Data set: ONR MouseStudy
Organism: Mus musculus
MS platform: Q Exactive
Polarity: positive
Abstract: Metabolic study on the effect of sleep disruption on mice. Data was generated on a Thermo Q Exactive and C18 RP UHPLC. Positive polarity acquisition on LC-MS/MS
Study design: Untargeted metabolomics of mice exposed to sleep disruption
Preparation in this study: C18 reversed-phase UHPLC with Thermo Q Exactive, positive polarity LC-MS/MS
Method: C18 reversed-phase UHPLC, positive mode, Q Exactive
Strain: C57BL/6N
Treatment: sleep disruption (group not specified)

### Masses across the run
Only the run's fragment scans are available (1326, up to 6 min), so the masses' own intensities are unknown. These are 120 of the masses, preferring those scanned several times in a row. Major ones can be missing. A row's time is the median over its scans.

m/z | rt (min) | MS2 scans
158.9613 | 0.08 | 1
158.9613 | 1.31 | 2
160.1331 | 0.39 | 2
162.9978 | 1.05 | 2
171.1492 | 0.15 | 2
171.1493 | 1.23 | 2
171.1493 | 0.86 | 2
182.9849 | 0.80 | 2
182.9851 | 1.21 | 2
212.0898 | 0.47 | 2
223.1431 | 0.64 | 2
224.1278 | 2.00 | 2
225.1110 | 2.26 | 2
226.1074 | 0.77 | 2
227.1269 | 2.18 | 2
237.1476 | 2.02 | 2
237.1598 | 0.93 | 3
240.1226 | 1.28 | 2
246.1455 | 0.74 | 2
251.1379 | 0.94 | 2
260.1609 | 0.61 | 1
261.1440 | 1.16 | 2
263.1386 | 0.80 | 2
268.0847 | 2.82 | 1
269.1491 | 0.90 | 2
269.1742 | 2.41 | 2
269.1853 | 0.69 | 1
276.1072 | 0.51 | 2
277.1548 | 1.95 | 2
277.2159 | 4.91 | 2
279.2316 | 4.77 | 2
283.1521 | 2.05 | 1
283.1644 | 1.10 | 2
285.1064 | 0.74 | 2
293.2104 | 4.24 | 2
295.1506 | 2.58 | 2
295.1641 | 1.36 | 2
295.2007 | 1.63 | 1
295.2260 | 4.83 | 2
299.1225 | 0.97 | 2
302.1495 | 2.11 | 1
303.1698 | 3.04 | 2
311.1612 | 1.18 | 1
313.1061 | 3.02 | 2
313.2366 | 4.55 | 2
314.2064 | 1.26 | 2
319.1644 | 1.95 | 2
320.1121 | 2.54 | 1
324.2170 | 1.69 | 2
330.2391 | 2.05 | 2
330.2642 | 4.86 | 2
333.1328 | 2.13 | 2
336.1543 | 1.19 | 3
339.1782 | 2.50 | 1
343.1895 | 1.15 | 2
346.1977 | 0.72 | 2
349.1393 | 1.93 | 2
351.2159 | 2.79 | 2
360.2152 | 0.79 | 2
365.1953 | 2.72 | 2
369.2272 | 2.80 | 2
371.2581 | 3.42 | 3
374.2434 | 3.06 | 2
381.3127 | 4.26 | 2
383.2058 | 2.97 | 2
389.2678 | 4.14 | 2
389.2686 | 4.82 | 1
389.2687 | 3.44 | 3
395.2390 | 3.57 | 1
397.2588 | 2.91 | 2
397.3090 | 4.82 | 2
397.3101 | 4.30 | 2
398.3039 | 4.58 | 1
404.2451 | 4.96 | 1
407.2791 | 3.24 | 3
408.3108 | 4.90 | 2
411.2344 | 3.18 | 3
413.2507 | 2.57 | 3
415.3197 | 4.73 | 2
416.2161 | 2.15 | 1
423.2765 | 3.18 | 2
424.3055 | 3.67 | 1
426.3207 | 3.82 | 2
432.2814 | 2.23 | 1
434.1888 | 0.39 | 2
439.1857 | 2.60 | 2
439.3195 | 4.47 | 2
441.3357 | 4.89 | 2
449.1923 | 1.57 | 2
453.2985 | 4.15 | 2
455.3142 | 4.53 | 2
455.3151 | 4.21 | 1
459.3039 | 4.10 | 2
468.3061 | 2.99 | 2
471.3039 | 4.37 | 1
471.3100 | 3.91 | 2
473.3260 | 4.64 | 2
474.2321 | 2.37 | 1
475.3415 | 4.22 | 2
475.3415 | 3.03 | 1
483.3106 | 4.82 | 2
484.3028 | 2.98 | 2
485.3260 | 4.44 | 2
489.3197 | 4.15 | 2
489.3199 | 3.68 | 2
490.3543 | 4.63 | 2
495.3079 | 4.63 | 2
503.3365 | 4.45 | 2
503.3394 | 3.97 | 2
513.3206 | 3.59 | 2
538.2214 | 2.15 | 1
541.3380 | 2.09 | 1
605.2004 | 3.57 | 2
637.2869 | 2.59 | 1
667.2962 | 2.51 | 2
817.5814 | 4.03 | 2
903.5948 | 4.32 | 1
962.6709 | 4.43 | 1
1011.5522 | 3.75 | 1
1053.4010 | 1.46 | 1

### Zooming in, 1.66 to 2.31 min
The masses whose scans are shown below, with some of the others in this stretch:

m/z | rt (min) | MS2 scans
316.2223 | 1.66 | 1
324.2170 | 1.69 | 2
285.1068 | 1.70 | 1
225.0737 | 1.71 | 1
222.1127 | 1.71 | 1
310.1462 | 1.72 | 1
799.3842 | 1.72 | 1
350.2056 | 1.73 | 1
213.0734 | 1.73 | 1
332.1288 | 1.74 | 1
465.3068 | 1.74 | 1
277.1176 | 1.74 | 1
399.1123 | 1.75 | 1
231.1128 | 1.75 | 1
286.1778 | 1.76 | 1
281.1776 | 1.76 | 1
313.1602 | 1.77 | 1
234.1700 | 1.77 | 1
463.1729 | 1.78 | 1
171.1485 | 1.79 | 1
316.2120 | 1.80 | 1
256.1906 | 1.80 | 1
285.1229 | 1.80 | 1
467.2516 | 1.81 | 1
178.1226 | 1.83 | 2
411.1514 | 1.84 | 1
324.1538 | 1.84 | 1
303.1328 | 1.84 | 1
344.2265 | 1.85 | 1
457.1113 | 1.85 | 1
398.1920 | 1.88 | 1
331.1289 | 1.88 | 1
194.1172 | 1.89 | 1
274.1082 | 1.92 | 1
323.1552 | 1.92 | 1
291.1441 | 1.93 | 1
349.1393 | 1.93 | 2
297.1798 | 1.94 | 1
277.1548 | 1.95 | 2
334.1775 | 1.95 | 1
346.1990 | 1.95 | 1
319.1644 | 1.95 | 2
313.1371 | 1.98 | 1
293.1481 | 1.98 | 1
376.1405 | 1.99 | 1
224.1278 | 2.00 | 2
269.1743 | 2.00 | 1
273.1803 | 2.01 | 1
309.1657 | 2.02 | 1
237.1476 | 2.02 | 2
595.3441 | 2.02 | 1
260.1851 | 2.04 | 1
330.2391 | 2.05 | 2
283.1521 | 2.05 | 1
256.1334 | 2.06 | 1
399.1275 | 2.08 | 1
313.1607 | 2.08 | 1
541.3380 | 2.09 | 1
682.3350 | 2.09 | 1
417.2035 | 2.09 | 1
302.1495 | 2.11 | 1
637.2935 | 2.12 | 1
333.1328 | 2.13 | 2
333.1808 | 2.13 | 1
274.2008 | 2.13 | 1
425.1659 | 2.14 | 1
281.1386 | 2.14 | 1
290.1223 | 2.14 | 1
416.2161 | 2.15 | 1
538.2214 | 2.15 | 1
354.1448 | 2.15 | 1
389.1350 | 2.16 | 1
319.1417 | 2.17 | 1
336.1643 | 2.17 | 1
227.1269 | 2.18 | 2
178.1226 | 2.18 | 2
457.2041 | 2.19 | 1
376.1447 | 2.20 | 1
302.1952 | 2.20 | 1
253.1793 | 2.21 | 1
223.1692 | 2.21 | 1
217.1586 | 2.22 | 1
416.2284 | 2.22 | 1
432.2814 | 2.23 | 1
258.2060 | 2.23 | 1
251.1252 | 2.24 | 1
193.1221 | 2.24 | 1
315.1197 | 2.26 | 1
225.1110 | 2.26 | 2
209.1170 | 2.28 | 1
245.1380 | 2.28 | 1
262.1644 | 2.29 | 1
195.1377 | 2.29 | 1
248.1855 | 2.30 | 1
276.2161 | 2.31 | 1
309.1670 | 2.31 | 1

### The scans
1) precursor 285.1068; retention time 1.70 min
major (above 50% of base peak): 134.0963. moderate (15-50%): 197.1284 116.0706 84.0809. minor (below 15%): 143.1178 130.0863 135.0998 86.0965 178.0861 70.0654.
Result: Formula candidates: C12H17N2O6+, score 0.52. Top candidate: [M+H]+ of C12H16N2O6. Assuming C12H17N2O6+: fragment formulas: 197.1284 C10H17N2O2+, 178.0861 C10H12NO2+, 134.0963 C9H12N+, 130.0863 C6H12NO2+, 116.0706 C5H10NO2+, 86.0965 C5H12N+, 84.0809 C5H10N+, 70.0654 C4H8N+.

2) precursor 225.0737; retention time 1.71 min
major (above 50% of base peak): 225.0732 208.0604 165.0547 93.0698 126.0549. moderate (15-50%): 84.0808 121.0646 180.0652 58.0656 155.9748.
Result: Low-mass fragments fit 93.0698 C7H9+, 58.0656 C3H8N+.

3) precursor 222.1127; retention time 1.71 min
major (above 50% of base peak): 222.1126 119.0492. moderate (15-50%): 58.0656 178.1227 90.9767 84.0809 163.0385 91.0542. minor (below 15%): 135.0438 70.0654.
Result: Tentative composition C12H16NO3+.
Peaks:
- m/z 222.1126 C12H16NO3+ (precursor)
- m/z 178.1227 C11H16NO+ (CO2 lost)
- m/z 163.0385 C9H7O3+ (C3H9N lost)
- m/z 135.0438 C8H7O2+ (C4H9NO lost)
- m/z 119.0492 C8H7O+
- m/z 91.0542 C7H7+
- m/z 84.0809 C5H10N+
- m/z 70.0654 C4H8N+
- m/z 58.0656 C3H8N+

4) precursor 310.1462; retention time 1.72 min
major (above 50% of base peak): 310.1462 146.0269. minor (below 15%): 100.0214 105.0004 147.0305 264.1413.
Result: Formula candidates: C16H24NO3S+, score 0.76. Top candidate: [M+H]+ of C16H23NO3S. Assuming C16H24NO3S+: peaks explained: 146.0269 C5H8NO2S+, 105.0004 C3H5O2S+, 100.0214 C4H6NS+.

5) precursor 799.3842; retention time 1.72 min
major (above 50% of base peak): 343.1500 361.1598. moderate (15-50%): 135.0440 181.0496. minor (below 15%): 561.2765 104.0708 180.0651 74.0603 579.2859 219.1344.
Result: Low-mass fragments fit 104.0708 C4H10NO2+, 74.0603 C3H8NO+.

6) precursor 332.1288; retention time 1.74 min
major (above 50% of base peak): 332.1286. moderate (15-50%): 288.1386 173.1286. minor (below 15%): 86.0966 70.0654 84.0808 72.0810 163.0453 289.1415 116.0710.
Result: Precursor loses CO2 to 288.1386. Low-mass fragments fit 173.1286 C8H17N2O2+, 116.0710 C5H10NO2+, 86.0966 C5H12N+, 84.0808 C5H10N+, 72.0810 C4H10N+, 70.0654 C4H8N+. Commonly read as 86.0966 (leucine or isoleucine immonium), 84.0808 (lysine or pipecolate immonium), 70.0654 (proline immonium), though other structures fit.

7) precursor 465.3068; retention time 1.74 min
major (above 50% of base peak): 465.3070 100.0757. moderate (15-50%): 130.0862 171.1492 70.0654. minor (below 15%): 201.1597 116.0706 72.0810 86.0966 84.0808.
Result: C24H41N4O5+; most likely C24H40N4O5 as [M+H]+. No structure assigned.
Ranked candidates for C24H40N4O5 [M+H]+:
- CC(=O)NCCCNCCCCN(CCCNC(=O)C(C)O)C(=O)CCc1ccc(O)cc1 (in silico), p=0.11
- none of these, p=0.89
Peaks:
- m/z 465.3070 C24H41N4O5+ (precursor)
- m/z 201.1597 C10H21N2O2+
- m/z 171.1492 C9H19N2O+
- m/z 130.0862 C6H12NO2+
- m/z 116.0706 C5H10NO2+
- m/z 100.0757 C5H10NO+
- m/z 86.0966 C5H12N+
- m/z 84.0808 C5H10N+
- m/z 72.0810 C4H10N+
- m/z 70.0654 C4H8N+

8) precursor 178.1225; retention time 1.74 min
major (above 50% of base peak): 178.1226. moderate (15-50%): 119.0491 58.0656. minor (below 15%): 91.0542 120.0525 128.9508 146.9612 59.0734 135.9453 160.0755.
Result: Ion formula C11H16NO+; adduct and structure open. Class: Benzene and substituted derivatives.
Ranked candidates for C11H16NO [M]+:
- (3-formylphenyl)methyl-trimethylazanium, C[N+](C)(C)Cc1cccc(C=O)c1, p=0.18
- (2-formylphenyl)methyl-trimethylazanium, C[N+](C)(C)Cc1ccccc1C=O, p=0.18
- trimethyl(phenacyl)azanium, C[N+](C)(C)CC(=O)c1ccccc1, p=0.16
- (4-formylphenyl)methyl-trimethylazanium, C[N+](C)(C)Cc1ccc(C=O)cc1, p=0.04
- none of these, p=0.44
Peaks:
- m/z 178.1226 C11H16NO+ (precursor)
- m/z 119.0491 C8H7O+ (C3H9N lost)
- m/z 91.0542 C7H7+ (C4H9NO lost)
- m/z 58.0656 C3H8N+

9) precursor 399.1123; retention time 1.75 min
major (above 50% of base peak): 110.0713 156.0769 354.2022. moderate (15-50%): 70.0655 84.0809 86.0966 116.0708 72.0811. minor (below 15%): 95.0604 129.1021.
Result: Low-mass fragments fit 116.0708 C5H10NO2+, 110.0713 C5H8N3+, 95.0604 C5H7N2+, 86.0966 C5H12N+, 84.0809 C5H10N+, 72.0811 C4H10N+, 70.0655 C4H8N+. Commonly read as 110.0713 (histidine immonium), 86.0966 (leucine or isoleucine immonium), 84.0809 (lysine or pipecolate immonium), though other structures fit.

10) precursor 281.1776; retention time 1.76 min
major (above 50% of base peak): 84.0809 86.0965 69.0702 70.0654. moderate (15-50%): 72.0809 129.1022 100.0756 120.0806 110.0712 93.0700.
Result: Low-mass fragments fit 120.0806 C8H10N+, 110.0712 C5H8N3+, 93.0700 C7H9+, 86.0965 C5H12N+, 84.0809 C5H10N+, 72.0809 C4H10N+, 70.0654 C4H8N+, 69.0702 C5H9+. Commonly read as 120.0806 (phenylalanine immonium), 110.0712 (histidine immonium), 86.0965 (leucine or isoleucine immonium), though other structures fit. Formula candidates: C16H26ClN2+, score 0.11.

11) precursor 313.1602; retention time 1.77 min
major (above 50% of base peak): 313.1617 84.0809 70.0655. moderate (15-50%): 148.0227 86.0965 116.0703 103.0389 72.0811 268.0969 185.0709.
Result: Low-mass fragments fit 116.0703 C5H10NO2+, 103.0389 C4H7O3+, 86.0965 C5H12N+, 84.0809 C5H10N+, 72.0811 C4H10N+, 70.0655 C4H8N+. Commonly read as 86.0965 (leucine or isoleucine immonium), 84.0809 (lysine or pipecolate immonium), 70.0655 (proline immonium), though other structures fit.

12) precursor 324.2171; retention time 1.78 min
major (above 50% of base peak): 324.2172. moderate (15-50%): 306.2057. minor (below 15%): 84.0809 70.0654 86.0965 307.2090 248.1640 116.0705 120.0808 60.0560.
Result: Ion formula C18H30NO4+; adduct and structure open.
Peaks:
- m/z 324.2172 C18H30NO4+ (precursor)
- m/z 306.2057 C18H28NO3+ (H2O lost)
- m/z 248.1640 C15H22NO2+ (C3H8O2 lost)
- m/z 120.0808 C8H10N+
- m/z 116.0705 C5H10NO2+
- m/z 86.0965 C5H12N+
- m/z 84.0809 C5H10N+
- m/z 70.0654 C4H8N+

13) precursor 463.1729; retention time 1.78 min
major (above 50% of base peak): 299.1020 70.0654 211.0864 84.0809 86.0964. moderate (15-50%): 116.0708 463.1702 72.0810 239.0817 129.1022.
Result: Likely metal adduct ion.

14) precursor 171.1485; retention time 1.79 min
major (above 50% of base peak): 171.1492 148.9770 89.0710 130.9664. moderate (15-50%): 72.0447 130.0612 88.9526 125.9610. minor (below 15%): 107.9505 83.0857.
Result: C9H19N2O+; most likely C9H18N2O as [M+H]+. No structure assigned. Much of the strong signal is not assigned to this ion.

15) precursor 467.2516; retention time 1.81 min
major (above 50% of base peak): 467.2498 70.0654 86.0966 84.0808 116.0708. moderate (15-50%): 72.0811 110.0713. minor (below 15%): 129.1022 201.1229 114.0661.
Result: Low-mass fragments fit 129.1022 C6H13N2O+, 116.0708 C5H10NO2+, 114.0661 C4H8N3O+, 110.0713 C5H8N3+, 86.0966 C5H12N+, 84.0808 C5H10N+, 72.0811 C4H10N+, 70.0654 C4H8N+. Commonly read as 110.0713 (histidine immonium), 86.0966 (leucine or isoleucine immonium), 84.0808 (lysine or pipecolate immonium), though other structures fit.

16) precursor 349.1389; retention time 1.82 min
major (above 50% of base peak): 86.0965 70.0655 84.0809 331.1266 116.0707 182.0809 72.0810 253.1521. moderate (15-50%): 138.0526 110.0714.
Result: Tentative composition C17H21N2O6+. This ion alone may not settle the call.
Peaks:
- m/z 182.0809 C9H12NO3+
- m/z 116.0707 C5H10NO2+
- m/z 86.0965 C5H12N+
- m/z 84.0809 C5H10N+
- m/z 72.0810 C4H10N+
- m/z 70.0655 C4H8N+

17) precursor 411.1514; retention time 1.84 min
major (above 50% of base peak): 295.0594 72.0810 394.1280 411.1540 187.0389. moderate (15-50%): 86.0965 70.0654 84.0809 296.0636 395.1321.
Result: Low-mass fragments fit 86.0965 C5H12N+, 84.0809 C5H10N+, 72.0810 C4H10N+, 70.0654 C4H8N+. Commonly read as 86.0965 (leucine or isoleucine immonium), 84.0809 (lysine or pipecolate immonium), 70.0654 (proline immonium), though other structures fit. Formula candidates: C20H24N2NaO6+, score 0.38.

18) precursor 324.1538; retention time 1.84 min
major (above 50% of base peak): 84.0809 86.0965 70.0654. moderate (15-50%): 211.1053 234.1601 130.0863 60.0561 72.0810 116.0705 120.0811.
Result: Low-mass fragments fit 130.0863 C6H12NO2+, 120.0811 C8H10N+, 116.0705 C5H10NO2+, 86.0965 C5H12N+, 84.0809 C5H10N+, 72.0810 C4H10N+, 70.0654 C4H8N+. Commonly read as 120.0811 (phenylalanine immonium), 86.0965 (leucine or isoleucine immonium), 84.0809 (lysine or pipecolate immonium), though other structures fit. Formula candidates: C15H22N3O5+, score 0.16.

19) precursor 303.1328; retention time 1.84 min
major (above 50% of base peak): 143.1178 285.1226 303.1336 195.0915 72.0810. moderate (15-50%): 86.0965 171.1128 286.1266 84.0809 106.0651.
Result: Ion formula C16H19N2O4+; adduct and structure open.
Peaks:
- m/z 303.1336 C16H19N2O4+ (precursor)
- m/z 285.1226 C16H17N2O3+ (H2O lost)
- m/z 195.0915 C13H11N2+
- m/z 171.1128 C8H15N2O2+
- m/z 106.0651 C7H8N+
- m/z 86.0965 C5H12N+
- m/z 84.0809 C5H10N+
- m/z 72.0810 C4H10N+

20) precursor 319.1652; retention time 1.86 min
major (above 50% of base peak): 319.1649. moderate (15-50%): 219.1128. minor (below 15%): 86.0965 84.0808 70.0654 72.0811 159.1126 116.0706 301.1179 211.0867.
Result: Ion formula C17H23N2O4+; adduct and structure open. This ion alone may not settle the call.
Peaks:
- m/z 319.1649 C17H23N2O4+ (precursor)
- m/z 219.1128 C12H15N2O2+
- m/z 159.1126 C7H15N2O2+
- m/z 116.0706 C5H10NO2+
- m/z 86.0965 C5H12N+
- m/z 84.0808 C5H10N+
- m/z 72.0811 C4H10N+
- m/z 70.0654 C4H8N+

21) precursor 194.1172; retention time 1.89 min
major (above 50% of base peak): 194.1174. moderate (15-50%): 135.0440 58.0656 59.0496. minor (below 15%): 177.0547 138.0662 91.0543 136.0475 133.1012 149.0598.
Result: Ion formula C11H16NO2+; adduct and structure open.
Ranked candidates for C11H16NO2 [M]+:
- (4-carboxyphenyl)methyl-trimethylazanium, C[N+](C)(C)Cc1ccc(C(=O)O)cc1, p=0.15
- none of these, p=0.85
Peaks:
- m/z 194.1174 C11H16NO2+ (precursor)
- m/z 149.0598 C9H9O2+ (C2H7N lost)
- m/z 135.0440 C8H7O2+ (C3H9N lost)
- m/z 133.1012 C10H13+ (CH3NO2 lost)
- m/z 91.0543 C7H7+
- m/z 59.0496 C3H7O+
- m/z 58.0656 C3H8N+

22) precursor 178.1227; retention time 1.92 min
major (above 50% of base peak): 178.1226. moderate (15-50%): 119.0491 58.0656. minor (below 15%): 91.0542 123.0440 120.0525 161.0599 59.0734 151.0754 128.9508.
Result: Ion formula C11H16NO+; adduct and structure open.
Ranked candidates for C11H16NO [M]+:
- (3-formylphenyl)methyl-trimethylazanium, C[N+](C)(C)Cc1cccc(C=O)c1, p=0.34
- (2-formylphenyl)methyl-trimethylazanium, C[N+](C)(C)Cc1ccccc1C=O, p=0.27
- trimethyl(phenacyl)azanium, C[N+](C)(C)CC(=O)c1ccccc1, p=0.16
- (4-formylphenyl)methyl-trimethylazanium, C[N+](C)(C)Cc1ccc(C=O)cc1, p=0.04
- none of these, p=0.19
Peaks:
- m/z 178.1226 C11H16NO+ (precursor)
- m/z 119.0491 C8H7O+ (C3H9N lost)
- m/z 91.0542 C7H7+ (C4H9NO lost)
- m/z 58.0656 C3H8N+

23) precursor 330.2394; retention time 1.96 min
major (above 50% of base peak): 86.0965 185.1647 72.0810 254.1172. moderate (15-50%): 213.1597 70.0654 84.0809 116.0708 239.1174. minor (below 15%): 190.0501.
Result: C16H32N3O4+; most likely C16H31N3O4 as [M+H]+. No structure assigned.
Peaks:
- m/z 213.1597 C11H21N2O2+
- m/z 185.1647 C10H21N2O+
- m/z 116.0708 C5H10NO2+
- m/z 86.0965 C5H12N+
- m/z 84.0809 C5H10N+
- m/z 72.0810 C4H10N+
- m/z 70.0654 C4H8N+

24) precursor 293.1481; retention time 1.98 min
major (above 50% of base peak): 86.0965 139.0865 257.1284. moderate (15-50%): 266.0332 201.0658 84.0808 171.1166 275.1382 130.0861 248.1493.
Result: C15H21N2O4+; most likely C15H20N2O4 as [M+H]+. No structure assigned.
Peaks:
- m/z 275.1382 C15H19N2O3+ (H2O lost)
- m/z 257.1284 C15H17N2O2+ (2 H2O lost)
- m/z 171.1166 C13H15+
- m/z 139.0865 C7H11N2O+
- m/z 130.0861 C6H12NO2+
- m/z 86.0965 C5H12N+
- m/z 84.0808 C5H10N+

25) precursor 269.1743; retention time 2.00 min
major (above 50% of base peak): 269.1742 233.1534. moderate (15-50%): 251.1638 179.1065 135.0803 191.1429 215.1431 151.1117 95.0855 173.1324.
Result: Ion formula C15H25O4+; adduct and structure open.
Peaks:
- m/z 269.1742 C15H25O4+ (precursor)
- m/z 251.1638 C15H23O3+ (H2O lost)
- m/z 233.1534 C15H21O2+ (2 H2O lost)
- m/z 215.1431 C15H19O+ (3 H2O lost)
- m/z 191.1429 C13H19O+ (C2H6O3 lost)
- m/z 179.1065 C11H15O2+ (C4H10O2 lost)
- m/z 173.1324 C13H17+
- m/z 151.1117 C10H15O+
- m/z 135.0803 C9H11O+
- m/z 95.0855 C7H11+

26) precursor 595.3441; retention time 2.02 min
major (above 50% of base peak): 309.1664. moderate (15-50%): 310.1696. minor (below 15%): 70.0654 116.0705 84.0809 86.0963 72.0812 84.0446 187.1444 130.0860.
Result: Low-mass fragments fit 116.0705 C5H10NO2+, 86.0963 C5H12N+, 84.0809 C5H10N+, 70.0654 C4H8N+.

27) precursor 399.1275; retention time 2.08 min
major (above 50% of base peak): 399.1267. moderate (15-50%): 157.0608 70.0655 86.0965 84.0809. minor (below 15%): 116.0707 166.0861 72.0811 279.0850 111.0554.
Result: [M+Na]+ of C17H20N4O6, probably Riboflavin, Cc1cc2nc3c(=O)[nH]c(=O)nc-3n(CC(O)C(O)C(O)CO)c2cc1C. A better scan would help confirm this.
Ranked candidates for C17H20N4O6 [M+Na]+:
- Riboflavin, Cc1cc2nc3c(=O)[nH]c(=O)nc-3n(CC(O)C(O)C(O)CO)c2cc1C, p=0.76
- none of these, p=0.24
Peaks:
- m/z 399.1267 C17H20N4NaO6+ (precursor)
- m/z 166.0861 C9H12NO2+
- m/z 157.0608 C6H9N2O3+
- m/z 116.0707 C5H10NO2+
- m/z 111.0554 C5H7N2O+
- m/z 86.0965 C5H12N+
- m/z 84.0809 C5H10N+
- m/z 72.0811 C4H10N+
- m/z 70.0655 C4H8N+

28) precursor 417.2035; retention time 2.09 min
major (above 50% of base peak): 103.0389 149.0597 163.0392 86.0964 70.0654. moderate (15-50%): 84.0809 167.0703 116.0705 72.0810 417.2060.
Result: C22H29N2O6+; most likely C22H28N2O6 as [M+H]+. No structure assigned. A better scan would help confirm this.
Ranked candidates for C22H28N2O6 [M+H]+:
- O=C(CCc1ccc(O)c(O)c1)NCCCCNC(=O)CCc1ccc(O)c(O)c1 (in silico), p=0.14
- O=C(CCc1ccc(O)cc1O)NCCCCNC(=O)CCc1ccc(O)cc1O, p=0.03
- none of these, p=0.83
Peaks:
- m/z 417.2060 C22H29N2O6+ (precursor)
- m/z 167.0703 C9H11O3+
- m/z 163.0392 C9H7O3+
- m/z 149.0597 C9H9O2+
- m/z 116.0705 C5H10NO2+
- m/z 103.0389 C4H7O3+
- m/z 86.0964 C5H12N+
- m/z 84.0809 C5H10N+
- m/z 72.0810 C4H10N+
- m/z 70.0654 C4H8N+

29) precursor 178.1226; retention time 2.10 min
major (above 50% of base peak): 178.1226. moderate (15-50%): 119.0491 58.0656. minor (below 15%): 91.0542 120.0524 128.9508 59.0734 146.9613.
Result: Ion formula C11H16NO+; adduct and structure open. Class: Benzene and substituted derivatives.
Ranked candidates for C11H16NO [M]+:
- (3-formylphenyl)methyl-trimethylazanium, C[N+](C)(C)Cc1cccc(C=O)c1, p=0.34
- (2-formylphenyl)methyl-trimethylazanium, C[N+](C)(C)Cc1ccccc1C=O, p=0.27
- trimethyl(phenacyl)azanium, C[N+](C)(C)CC(=O)c1ccccc1, p=0.16
- (4-formylphenyl)methyl-trimethylazanium, C[N+](C)(C)Cc1ccc(C=O)cc1, p=0.04
- none of these, p=0.19
Peaks:
- m/z 178.1226 C11H16NO+ (precursor)
- m/z 119.0491 C8H7O+ (C3H9N lost)
- m/z 91.0542 C7H7+ (C4H9NO lost)
- m/z 58.0656 C3H8N+

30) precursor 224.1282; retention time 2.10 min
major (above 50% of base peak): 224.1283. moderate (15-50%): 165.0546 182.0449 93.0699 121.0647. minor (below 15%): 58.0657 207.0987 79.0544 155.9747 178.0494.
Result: Ion formula C12H18NO3+; adduct and structure open.
Peaks:
- m/z 224.1283 C12H18NO3+ (precursor)
- m/z 165.0546 C9H9O3+ (C3H9N lost)
- m/z 121.0647 C8H9O+
- m/z 93.0699 C7H9+
- m/z 79.0544 C6H7+
- m/z 58.0657 C3H8N+

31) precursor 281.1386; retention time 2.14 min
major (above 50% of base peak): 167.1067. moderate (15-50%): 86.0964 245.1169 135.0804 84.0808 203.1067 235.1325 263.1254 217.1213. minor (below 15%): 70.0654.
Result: Precursor loses 2 H2O to 245.1169, CH2O2 to 235.1325, C6H10O4 to 135.0804. Low-mass fragments fit 135.0804 C9H11O+, 86.0964 C5H12N+, 84.0808 C5H10N+, 70.0654 C4H8N+. Commonly read as 86.0964 (leucine or isoleucine immonium), 84.0808 (lysine or pipecolate immonium), though other structures fit.

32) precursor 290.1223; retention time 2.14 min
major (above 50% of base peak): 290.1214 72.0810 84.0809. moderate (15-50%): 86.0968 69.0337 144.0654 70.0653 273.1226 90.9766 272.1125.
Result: Tentative composition C12H20NO7+.
Peaks:
- m/z 290.1214 C12H20NO7+ (precursor)
- m/z 272.1125 C12H18NO6+ (H2O lost)
- m/z 144.0654 C6H10NO3+
- m/z 86.0968 C5H12N+
- m/z 84.0809 C5H10N+
- m/z 72.0810 C4H10N+
- m/z 70.0653 C4H8N+
- m/z 69.0337 C4H5O+

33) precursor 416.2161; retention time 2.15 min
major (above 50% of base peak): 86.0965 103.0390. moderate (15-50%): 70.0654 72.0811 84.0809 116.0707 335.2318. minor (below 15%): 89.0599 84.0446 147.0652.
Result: Low-mass fragments fit 116.0707 C5H10NO2+, 103.0390 C4H7O3+, 89.0599 C4H9O2+, 86.0965 C5H12N+, 84.0809 C5H10N+, 84.0446 C4H6NO+, 72.0811 C4H10N+, 70.0654 C4H8N+. Commonly read as 86.0965 (leucine or isoleucine immonium), 84.0809 (lysine or pipecolate immonium), 70.0654 (proline immonium), though other structures fit.

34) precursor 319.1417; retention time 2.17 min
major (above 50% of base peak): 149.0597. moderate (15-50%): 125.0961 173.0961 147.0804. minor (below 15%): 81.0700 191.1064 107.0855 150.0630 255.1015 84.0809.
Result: Low-mass fragments fit 125.0961 C8H13O+, 107.0855 C8H11+, 84.0809 C5H10N+, 81.0700 C6H9+.

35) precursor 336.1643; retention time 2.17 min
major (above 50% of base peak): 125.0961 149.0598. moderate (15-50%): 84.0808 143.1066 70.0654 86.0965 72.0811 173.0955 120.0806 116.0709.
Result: Tentative composition C14H26NO8+. This ion alone may not settle the call.
Peaks:
- m/z 173.0955 C12H13O+
- m/z 149.0598 C9H9O2+
- m/z 143.1066 C8H15O2+
- m/z 125.0961 C8H13O+
- m/z 120.0806 C8H10N+
- m/z 116.0709 C5H10NO2+
- m/z 86.0965 C5H12N+
- m/z 84.0808 C5H10N+
- m/z 72.0811 C4H10N+
- m/z 70.0654 C4H8N+

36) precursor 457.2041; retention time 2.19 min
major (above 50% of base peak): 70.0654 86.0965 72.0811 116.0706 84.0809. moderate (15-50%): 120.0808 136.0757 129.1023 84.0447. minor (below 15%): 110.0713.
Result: Low-mass fragments fit 136.0757 C8H10NO+, 129.1023 C6H13N2O+, 120.0808 C8H10N+, 116.0706 C5H10NO2+, 110.0713 C5H8N3+, 86.0965 C5H12N+, 84.0809 C5H10N+, 84.0447 C4H6NO+, 72.0811 C4H10N+, 70.0654 C4H8N+. Commonly read as 136.0757 (tyrosine immonium), 120.0808 (phenylalanine immonium), 86.0965 (leucine or isoleucine immonium), though other structures fit. Formula candidates: C18H29N6O8+, score 0.12.

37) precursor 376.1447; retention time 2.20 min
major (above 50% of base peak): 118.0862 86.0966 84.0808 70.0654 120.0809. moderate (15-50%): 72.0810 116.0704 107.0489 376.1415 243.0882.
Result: Low-mass fragments fit 120.0809 C8H10N+, 118.0862 C5H12NO2+, 116.0704 C5H10NO2+, 86.0966 C5H12N+, 84.0808 C5H10N+, 72.0810 C4H10N+, 70.0654 C4H8N+. Commonly read as 120.0809 (phenylalanine immonium), 86.0966 (leucine or isoleucine immonium), 84.0808 (lysine or pipecolate immonium), though other structures fit.

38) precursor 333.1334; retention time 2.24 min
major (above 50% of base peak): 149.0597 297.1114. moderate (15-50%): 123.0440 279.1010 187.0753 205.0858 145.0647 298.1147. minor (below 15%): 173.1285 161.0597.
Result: Ion formula C18H21O6+; adduct and structure open.
Peaks:
- m/z 297.1114 C18H17O4+ (2 H2O lost)
- m/z 279.1010 C18H15O3+ (3 H2O lost)
- m/z 205.0858 C12H13O3+
- m/z 187.0753 C12H11O2+
- m/z 161.0597 C10H9O2+
- m/z 149.0597 C9H9O2+
- m/z 145.0647 C10H9O+
- m/z 123.0440 C7H7O2+

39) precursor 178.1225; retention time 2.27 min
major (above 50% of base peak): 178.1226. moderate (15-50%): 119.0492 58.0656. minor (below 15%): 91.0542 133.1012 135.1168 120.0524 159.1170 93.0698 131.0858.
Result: Ion formula C11H16NO+; adduct and structure open.
Ranked candidates for C11H16NO [M]+:
- (3-formylphenyl)methyl-trimethylazanium, C[N+](C)(C)Cc1cccc(C=O)c1, p=0.08
- (2-formylphenyl)methyl-trimethylazanium, C[N+](C)(C)Cc1ccccc1C=O, p=0.05
- none of these, p=0.87
Peaks:
- m/z 178.1226 C11H16NO+ (precursor)
- m/z 135.1168 C10H15+ (HNCO lost)
- m/z 133.1012 C10H13+ (CH3NO lost)
- m/z 131.0858 C10H11+ (CH5NO lost)
- m/z 119.0492 C8H7O+ (C3H9N lost)
- m/z 93.0698 C7H9+ (C4H7NO lost)
- m/z 91.0542 C7H7+ (C4H9NO lost)
- m/z 58.0656 C3H8N+

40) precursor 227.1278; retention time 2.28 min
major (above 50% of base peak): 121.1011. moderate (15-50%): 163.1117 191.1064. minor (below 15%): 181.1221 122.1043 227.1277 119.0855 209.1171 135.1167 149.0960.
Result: Ion formula C12H19O4+; adduct and structure open.
Peaks:
- m/z 227.1277 C12H19O4+ (precursor)
- m/z 209.1171 C12H17O3+ (H2O lost)
- m/z 191.1064 C12H15O2+ (2 H2O lost)
- m/z 181.1221 C11H17O2+ (CH2O2 lost)
- m/z 163.1117 C11H15O+ (CH2O2 + H2O lost)
- m/z 149.0960 C10H13O+ (C2H6O3 lost)
- m/z 135.1167 C10H15+ (C2H4O4 lost)
- m/z 119.0855 C9H11+

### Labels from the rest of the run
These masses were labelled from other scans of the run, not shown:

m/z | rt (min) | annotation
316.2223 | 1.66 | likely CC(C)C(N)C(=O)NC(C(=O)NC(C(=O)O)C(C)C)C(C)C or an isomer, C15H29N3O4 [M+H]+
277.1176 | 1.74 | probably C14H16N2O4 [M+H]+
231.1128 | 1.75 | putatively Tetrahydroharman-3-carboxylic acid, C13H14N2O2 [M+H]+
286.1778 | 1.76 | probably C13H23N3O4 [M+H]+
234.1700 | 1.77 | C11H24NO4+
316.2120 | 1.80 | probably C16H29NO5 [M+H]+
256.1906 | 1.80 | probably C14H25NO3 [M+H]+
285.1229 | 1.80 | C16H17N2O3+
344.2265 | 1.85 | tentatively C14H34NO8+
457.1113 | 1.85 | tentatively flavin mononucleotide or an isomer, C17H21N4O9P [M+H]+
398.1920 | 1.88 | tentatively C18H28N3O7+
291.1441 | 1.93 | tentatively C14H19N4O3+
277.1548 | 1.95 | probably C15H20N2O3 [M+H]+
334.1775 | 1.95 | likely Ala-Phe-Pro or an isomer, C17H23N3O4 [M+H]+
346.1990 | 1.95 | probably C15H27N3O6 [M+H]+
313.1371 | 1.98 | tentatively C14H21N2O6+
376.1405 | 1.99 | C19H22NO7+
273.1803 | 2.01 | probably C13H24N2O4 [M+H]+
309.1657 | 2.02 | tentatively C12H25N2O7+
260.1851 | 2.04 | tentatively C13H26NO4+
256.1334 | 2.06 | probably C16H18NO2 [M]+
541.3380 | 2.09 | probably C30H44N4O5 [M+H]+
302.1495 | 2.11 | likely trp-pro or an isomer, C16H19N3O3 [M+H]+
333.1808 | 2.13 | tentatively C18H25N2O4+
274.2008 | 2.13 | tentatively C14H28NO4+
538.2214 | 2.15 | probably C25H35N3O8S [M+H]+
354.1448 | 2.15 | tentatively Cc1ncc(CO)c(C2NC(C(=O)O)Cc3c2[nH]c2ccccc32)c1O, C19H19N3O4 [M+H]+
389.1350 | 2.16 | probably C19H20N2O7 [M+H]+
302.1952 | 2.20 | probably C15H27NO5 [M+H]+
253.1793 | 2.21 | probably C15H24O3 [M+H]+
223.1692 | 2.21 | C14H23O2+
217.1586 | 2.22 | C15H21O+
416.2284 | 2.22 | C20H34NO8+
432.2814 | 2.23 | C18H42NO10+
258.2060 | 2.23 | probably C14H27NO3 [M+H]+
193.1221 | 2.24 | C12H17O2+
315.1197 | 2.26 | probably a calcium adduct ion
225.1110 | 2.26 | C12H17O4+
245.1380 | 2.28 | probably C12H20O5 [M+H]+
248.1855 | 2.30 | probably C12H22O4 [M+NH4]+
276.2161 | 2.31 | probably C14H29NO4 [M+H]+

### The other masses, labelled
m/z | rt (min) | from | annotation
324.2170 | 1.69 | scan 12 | C18H30NO4+
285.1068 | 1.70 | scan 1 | unknown
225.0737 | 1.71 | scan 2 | unknown
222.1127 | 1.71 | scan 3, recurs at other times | tentatively C12H16NO3+ (perhaps background, or a peak's tail)
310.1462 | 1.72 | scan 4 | unknown
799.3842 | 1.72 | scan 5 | unknown
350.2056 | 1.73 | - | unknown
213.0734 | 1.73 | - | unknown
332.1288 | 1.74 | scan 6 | unknown
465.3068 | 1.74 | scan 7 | probably C24H40N4O5 [M+H]+
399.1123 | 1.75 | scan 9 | unknown
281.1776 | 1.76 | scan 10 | unknown
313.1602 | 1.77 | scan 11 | unknown
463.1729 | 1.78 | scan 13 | probably a metal adduct ion
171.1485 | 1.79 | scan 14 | probably C9H18N2O [M+H]+ (the spectrum may be mixed)
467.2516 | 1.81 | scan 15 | unknown
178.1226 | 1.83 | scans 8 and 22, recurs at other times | C11H16NO+ (perhaps background, or a peak's tail)
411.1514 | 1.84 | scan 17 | unknown
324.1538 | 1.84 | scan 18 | unknown
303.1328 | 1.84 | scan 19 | C16H19N2O4+
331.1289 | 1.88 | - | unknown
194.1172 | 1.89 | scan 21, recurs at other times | C11H16NO2+ (perhaps background, or a peak's tail)
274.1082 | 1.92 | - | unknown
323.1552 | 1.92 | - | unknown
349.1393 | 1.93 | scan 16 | tentatively C17H21N2O6+
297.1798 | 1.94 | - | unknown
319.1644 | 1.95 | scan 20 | probably C17H23N2O4+
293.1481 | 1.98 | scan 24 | probably C15H20N2O4 [M+H]+
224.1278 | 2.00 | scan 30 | C12H18NO3+
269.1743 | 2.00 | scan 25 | C15H25O4+
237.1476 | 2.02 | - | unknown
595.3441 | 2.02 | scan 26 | unknown
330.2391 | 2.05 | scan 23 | probably C16H31N3O4 [M+H]+
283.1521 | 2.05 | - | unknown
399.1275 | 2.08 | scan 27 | likely Riboflavin, C17H20N4O6 [M+Na]+
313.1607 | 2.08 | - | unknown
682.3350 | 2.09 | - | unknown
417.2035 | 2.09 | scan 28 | probably C22H28N2O6 [M+H]+
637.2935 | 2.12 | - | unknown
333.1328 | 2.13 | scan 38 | C18H21O6+
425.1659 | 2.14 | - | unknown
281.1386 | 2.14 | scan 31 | unknown
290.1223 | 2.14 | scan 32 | tentatively C12H20NO7+
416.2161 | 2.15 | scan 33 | unknown
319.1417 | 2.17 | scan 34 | unknown
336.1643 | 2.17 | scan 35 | tentatively C14H26NO8+
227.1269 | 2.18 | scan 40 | C12H19O4+
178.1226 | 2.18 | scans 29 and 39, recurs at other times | C11H16NO+ (perhaps background, or a peak's tail)
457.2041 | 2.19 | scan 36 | unknown
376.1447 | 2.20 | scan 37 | unknown
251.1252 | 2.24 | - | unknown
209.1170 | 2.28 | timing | probably [M+H-2H2O]+ of the molecule that gives 245.1380 (C12H20O5)
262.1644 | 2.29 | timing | probably [M+NH4]+ of the molecule that gives 245.1380 (C12H20O5)
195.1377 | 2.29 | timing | probably [M+H-2H2O]+ of the molecule that gives 248.1855 (C12H22O4)
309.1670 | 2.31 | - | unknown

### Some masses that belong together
- At 2.28 min, 3 masses probably come from one molecule, C12H20O5: 245.1380 [M+H]+, 262.1644 [M+NH4]+ and 209.1170 [M+H-2H2O]+.
- At 2.30 min, 2 masses probably come from one molecule, C12H22O4: 248.1855 [M+NH4]+ and 195.1377 [M+H-2H2O]+.